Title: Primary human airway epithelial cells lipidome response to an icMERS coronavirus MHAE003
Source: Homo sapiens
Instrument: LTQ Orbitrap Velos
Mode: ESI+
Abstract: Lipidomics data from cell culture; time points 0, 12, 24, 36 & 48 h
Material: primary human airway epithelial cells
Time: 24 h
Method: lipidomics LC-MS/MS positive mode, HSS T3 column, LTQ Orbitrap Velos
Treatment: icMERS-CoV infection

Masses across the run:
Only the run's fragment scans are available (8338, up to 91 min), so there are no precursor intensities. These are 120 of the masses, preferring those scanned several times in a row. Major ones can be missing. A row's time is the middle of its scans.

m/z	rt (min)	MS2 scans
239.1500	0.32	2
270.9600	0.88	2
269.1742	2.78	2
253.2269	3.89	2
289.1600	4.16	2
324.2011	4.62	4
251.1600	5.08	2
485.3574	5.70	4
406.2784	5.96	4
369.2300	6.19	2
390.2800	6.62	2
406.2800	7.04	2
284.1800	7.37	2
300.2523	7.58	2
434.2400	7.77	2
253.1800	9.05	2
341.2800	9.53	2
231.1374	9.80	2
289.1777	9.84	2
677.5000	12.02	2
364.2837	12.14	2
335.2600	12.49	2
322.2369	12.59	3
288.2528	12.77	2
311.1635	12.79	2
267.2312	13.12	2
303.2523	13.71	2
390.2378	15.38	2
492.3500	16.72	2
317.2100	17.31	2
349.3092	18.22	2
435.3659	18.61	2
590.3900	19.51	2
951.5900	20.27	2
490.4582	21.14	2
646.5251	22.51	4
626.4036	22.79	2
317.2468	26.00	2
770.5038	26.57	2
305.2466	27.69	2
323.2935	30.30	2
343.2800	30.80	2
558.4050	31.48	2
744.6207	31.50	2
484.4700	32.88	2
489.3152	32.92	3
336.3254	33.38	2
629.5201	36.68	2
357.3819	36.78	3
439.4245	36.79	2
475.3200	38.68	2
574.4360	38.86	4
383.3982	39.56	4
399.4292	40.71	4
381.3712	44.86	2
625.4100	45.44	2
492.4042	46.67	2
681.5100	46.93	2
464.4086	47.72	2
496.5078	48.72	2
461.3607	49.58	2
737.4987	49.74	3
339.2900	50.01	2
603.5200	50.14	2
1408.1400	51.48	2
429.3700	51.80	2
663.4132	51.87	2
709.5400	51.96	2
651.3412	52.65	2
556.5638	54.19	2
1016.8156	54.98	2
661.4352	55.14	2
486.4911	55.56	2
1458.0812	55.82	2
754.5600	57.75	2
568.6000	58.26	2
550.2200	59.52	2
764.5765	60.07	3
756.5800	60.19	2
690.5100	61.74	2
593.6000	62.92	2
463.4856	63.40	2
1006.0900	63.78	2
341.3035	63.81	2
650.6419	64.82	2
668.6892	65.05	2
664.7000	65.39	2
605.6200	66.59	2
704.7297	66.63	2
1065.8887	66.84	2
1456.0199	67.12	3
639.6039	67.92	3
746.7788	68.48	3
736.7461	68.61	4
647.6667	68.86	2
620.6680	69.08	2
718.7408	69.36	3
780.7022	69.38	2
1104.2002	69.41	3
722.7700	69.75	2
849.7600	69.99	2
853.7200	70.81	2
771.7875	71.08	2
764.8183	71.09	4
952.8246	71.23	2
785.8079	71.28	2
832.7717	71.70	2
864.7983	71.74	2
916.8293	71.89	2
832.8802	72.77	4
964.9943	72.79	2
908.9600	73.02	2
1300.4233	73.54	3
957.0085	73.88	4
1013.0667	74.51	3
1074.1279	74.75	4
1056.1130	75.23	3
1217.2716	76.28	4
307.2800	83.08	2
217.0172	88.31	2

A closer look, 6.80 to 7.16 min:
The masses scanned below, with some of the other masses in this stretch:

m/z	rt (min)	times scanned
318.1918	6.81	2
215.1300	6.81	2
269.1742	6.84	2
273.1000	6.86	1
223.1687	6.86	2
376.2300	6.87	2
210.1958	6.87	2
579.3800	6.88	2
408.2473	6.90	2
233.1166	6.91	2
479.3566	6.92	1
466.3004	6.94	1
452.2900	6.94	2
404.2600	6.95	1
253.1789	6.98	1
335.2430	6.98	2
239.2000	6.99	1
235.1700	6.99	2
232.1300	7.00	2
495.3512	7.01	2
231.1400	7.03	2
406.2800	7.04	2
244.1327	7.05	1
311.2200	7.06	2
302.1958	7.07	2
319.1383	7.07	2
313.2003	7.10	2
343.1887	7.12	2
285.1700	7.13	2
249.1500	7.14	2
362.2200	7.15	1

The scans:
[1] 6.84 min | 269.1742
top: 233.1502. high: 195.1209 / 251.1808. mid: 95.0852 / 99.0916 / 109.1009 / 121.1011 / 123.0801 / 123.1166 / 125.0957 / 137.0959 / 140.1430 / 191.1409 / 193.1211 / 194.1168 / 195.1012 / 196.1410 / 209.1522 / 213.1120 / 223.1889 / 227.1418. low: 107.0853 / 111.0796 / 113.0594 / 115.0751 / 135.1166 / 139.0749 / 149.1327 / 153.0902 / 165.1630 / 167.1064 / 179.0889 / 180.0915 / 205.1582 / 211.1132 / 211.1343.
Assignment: Losses from the precursor: C4H8 to 213.1120, C2H4O2 to 209.1522, C6H10O4 to 123.1166. Fragments with one fitting formula: 140.1430 C9H18N+, 123.1166 C9H15+, 121.1011 C9H13+, 109.1009 C8H13+, 99.0916 C5H11N2+, 95.0852 C7H11+.

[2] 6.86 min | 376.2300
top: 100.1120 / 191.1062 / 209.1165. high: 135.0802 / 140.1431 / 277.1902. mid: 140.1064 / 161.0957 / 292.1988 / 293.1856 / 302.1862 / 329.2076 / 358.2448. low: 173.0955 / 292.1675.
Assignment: Fragments with one fitting formula: 140.1431 C9H18N+, 100.1120 C6H14N+.

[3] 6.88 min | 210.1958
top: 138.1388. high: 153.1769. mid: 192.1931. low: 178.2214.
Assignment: C12H24N3+; most likely C12H23N3 as [M+H]+. No structure assigned. This scan alone may not settle the call.

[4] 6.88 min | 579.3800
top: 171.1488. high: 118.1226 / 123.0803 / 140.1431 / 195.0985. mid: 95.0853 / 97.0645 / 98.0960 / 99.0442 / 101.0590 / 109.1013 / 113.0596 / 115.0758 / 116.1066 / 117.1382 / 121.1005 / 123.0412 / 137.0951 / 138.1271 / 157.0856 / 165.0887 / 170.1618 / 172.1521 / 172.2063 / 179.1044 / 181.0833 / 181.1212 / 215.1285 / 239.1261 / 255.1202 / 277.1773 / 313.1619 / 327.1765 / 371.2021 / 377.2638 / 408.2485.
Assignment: Fragments with one fitting formula: 172.2063 C11H26N+, 140.1431 C9H18N+, 138.1271 C9H16N+, 121.1005 C9H13+, 118.1226 C6H16NO+, 117.1382 C6H17N2+, 115.0758 C6H11O2+, 109.1013 C8H13+, 98.0960 C6H12N+, 95.0853 C7H11+.

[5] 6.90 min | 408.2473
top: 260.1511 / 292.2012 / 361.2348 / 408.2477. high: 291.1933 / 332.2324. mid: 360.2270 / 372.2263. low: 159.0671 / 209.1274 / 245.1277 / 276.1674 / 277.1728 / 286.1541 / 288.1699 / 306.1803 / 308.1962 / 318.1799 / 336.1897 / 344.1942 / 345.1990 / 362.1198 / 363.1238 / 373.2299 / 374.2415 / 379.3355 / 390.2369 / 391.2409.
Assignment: Ranked ion formulas (unconfirmed): C21H34N3O5+ 0.47.

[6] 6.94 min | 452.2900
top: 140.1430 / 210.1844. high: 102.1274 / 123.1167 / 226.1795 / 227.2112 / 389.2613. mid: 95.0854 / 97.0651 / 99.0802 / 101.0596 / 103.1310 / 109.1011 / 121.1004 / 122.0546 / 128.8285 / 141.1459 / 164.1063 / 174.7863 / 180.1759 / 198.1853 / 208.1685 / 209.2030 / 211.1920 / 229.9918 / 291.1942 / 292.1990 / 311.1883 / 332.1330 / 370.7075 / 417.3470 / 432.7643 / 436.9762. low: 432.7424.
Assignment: Best ion formula, uncertain: C27H38N3O3+. This scan alone may not settle the call.
Assigned peaks: 291.1942 C18H27O3+ | 227.2112 C13H27N2O+ | 226.1795 C13H24NO2+ | 210.1844 C13H24NO+ | 208.1685 C13H22NO+ | 198.1853 C12H24NO+ | 164.1063 C10H14NO+ | 140.1430 C9H18N+ | 123.1167 C9H15+ | 121.1004 C9H13+ | 109.1011 C8H13+ | 102.1274 C6H16N+ | 101.0596 C5H9O2+ | 99.0802 C6H11O+ | 97.0651 C6H9O+ | 95.0854 C7H11+

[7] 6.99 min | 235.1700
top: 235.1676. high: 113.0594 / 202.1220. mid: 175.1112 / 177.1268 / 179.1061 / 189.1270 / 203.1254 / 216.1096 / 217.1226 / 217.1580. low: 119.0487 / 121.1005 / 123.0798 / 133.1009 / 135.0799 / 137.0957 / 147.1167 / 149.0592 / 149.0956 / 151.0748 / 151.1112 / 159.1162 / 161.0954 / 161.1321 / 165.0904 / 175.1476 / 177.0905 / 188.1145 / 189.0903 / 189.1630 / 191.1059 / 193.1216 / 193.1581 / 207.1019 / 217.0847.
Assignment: C15H23O2+; most likely C15H22O2 as [M+H]+. No structure assigned.
Assigned peaks: 235.1676 C15H23O2+ precursor | 217.1580 C15H21O+ | 193.1581 C13H21O+ | 193.1216 C12H17O2+ | 191.1059 C12H15O2+ | 189.1630 C14H21+ | 189.1270 C13H17O+ | 179.1061 C11H15O2+ | 177.1268 C12H17O+ | 177.0905 C11H13O2+ | 175.1476 C13H19+ | 175.1112 C12H15O+ | 165.0904 C10H13O2+ | 161.1321 C12H17+ | 161.0954 C11H13O+ | 159.1162 C12H15+ | 151.0748 C9H11O2+ | 149.0956 C10H13O+ | 149.0592 C9H9O2+ | 147.1167 C11H15+ | 137.0957 C9H13O+ | 135.0799 C9H11O+ | 123.0798 C8H11O+ | 121.1005 C9H13+ | 119.0487 C8H7O+ | 113.0594 C6H9O2+

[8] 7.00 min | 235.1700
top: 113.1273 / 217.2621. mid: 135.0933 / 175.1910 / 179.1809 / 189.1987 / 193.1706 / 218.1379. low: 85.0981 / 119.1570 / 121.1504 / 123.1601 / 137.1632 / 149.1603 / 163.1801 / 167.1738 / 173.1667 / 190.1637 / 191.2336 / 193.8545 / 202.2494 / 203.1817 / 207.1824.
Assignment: The ion is C15H23O2+. This scan alone may not settle the call. Some main peaks are unassigned, so the spectrum may be mixed.

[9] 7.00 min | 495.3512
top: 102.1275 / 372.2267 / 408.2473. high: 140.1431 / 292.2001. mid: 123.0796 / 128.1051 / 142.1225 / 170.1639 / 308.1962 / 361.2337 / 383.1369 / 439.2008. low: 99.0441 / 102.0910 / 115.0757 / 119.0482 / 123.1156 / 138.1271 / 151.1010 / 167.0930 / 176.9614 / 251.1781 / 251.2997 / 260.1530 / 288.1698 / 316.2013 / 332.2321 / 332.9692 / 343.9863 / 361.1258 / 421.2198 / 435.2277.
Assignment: Fragments with one fitting formula: 170.1639 C9H20N3+, 140.1431 C9H18N+, 102.1275 C6H16N+.

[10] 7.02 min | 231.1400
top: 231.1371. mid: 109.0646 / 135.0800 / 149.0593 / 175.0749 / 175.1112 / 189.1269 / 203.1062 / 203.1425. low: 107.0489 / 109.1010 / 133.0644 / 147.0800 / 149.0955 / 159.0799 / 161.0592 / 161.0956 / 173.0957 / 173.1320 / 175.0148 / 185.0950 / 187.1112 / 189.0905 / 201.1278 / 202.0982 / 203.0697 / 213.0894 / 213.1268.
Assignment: C15H19O2+; most likely C15H18O2 as [M+H]+. No structure assigned.
Assigned peaks: 231.1371 C15H19O2+ precursor | 213.1268 C15H17O+ | 203.1425 C14H19O+ | 203.1062 C13H15O2+ | 202.0982 C13H14O2+• | 201.1278 C14H17O+ | 189.1269 C13H17O+ | 189.0905 C12H13O2+ | 187.1112 C13H15O+ | 185.0950 C13H13O+ | 175.1112 C12H15O+ | 175.0749 C11H11O2+ | 173.1320 C13H17+ | 173.0957 C12H13O+ | 161.0956 C11H13O+ | 161.0592 C10H9O2+ | 159.0799 C11H11O+ | 149.0955 C10H13O+ | 149.0593 C9H9O2+ | 147.0800 C10H11O+ | 135.0800 C9H11O+ | 133.0644 C9H9O+ | 109.1010 C8H13+ | 109.0646 C7H9O+ | 107.0489 C7H7O+

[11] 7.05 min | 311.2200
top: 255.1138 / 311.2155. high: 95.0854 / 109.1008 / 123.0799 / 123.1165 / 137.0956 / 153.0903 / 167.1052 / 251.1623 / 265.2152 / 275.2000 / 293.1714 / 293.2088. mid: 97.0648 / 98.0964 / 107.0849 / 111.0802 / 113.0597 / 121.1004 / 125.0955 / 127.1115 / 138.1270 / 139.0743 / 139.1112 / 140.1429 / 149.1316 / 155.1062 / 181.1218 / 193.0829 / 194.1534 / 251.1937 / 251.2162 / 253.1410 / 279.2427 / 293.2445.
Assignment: The ion is C18H31O4+.
Assigned peaks: 293.2088 C18H29O3+ | 275.2000 C18H27O2+ | 265.2152 C17H29O2+ | 253.1410 C14H21O4+ | 251.1623 C15H23O3+ | 181.1218 C11H17O2+ | 167.1052 C10H15O2+ | 155.1062 C9H15O2+ | 153.0903 C9H13O2+ | 149.1316 C11H17+ | 139.1112 C9H15O+ | 139.0743 C8H11O2+ | 137.0956 C9H13O+ | 127.1115 C8H15O+ | 125.0955 C8H13O+ | 123.1165 C9H15+ | 123.0799 C8H11O+ | 121.1004 C9H13+ | 113.0597 C6H9O2+ | 111.0802 C7H11O+ | 109.1008 C8H13+ | 107.0849 C8H11+ | 97.0648 C6H9O+ | 95.0854 C7H11+

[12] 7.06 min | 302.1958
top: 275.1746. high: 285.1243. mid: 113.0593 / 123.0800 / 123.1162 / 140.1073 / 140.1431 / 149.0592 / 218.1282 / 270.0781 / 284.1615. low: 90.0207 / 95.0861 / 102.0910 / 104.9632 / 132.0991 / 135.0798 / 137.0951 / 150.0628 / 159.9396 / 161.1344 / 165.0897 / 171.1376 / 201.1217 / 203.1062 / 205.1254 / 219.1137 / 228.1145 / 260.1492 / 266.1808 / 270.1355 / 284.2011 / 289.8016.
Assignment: Losses from the precursor: C6H10O5 to 140.1431. Fragments with one fitting formula: 140.1431 C9H18N+, 140.1073 C8H14NO+, 123.1162 C9H15+.

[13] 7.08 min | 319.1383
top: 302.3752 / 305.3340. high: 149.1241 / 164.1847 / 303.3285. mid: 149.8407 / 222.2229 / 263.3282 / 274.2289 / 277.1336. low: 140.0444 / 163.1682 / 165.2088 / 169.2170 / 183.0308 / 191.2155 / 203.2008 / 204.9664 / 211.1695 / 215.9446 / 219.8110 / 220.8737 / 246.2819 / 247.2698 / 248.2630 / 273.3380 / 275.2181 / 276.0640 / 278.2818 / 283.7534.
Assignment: Best ion formula, uncertain: C14H23O8+. This scan alone may not settle the call. Some main peaks are unassigned, so the spectrum may be mixed.

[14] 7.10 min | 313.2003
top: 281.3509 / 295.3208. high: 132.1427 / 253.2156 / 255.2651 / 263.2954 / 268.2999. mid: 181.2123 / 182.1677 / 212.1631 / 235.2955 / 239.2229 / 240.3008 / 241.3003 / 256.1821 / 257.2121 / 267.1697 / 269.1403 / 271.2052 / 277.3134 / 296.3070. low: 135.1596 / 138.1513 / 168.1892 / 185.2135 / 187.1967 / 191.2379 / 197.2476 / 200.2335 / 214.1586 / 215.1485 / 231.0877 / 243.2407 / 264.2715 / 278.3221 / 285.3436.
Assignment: Best ion formula, uncertain: C17H29O5+. This scan alone may not settle the call. Some main peaks are unassigned, so the spectrum may be mixed.

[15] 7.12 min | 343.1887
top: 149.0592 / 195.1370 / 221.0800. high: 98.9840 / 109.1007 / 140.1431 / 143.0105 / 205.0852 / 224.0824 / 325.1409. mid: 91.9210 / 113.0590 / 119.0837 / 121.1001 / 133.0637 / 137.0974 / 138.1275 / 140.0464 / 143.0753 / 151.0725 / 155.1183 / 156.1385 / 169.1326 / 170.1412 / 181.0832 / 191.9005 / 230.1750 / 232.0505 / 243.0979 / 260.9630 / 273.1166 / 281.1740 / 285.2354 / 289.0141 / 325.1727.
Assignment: Best ion formula, uncertain: C14H32O7P+. This scan alone may not settle the call.

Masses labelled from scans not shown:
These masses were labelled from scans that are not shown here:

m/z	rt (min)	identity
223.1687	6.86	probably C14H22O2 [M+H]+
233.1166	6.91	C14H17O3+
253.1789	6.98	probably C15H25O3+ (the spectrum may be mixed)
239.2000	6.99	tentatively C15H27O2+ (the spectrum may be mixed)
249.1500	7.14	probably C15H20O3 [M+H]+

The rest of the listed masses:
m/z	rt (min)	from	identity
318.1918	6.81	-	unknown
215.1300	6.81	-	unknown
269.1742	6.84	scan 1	unknown
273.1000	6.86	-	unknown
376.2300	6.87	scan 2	unknown
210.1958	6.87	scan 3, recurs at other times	probably C12H23N3 [M+H]+ (perhaps background, or a peak's tail)
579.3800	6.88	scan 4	unknown
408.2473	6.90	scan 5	unknown
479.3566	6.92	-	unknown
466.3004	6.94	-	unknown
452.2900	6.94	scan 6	tentatively C27H38N3O3+
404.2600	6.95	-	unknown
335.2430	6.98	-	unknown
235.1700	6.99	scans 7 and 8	probably C15H22O2 [M+H]+
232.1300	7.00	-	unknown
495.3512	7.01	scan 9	unknown
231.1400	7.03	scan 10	probably C15H18O2 [M+H]+
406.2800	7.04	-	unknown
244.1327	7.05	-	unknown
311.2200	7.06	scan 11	C18H31O4+
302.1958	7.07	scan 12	unknown
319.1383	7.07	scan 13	tentatively C14H23O8+ (the spectrum may be mixed)
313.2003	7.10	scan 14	tentatively C17H29O5+ (the spectrum may be mixed)
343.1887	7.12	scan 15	tentatively C14H32O7P+
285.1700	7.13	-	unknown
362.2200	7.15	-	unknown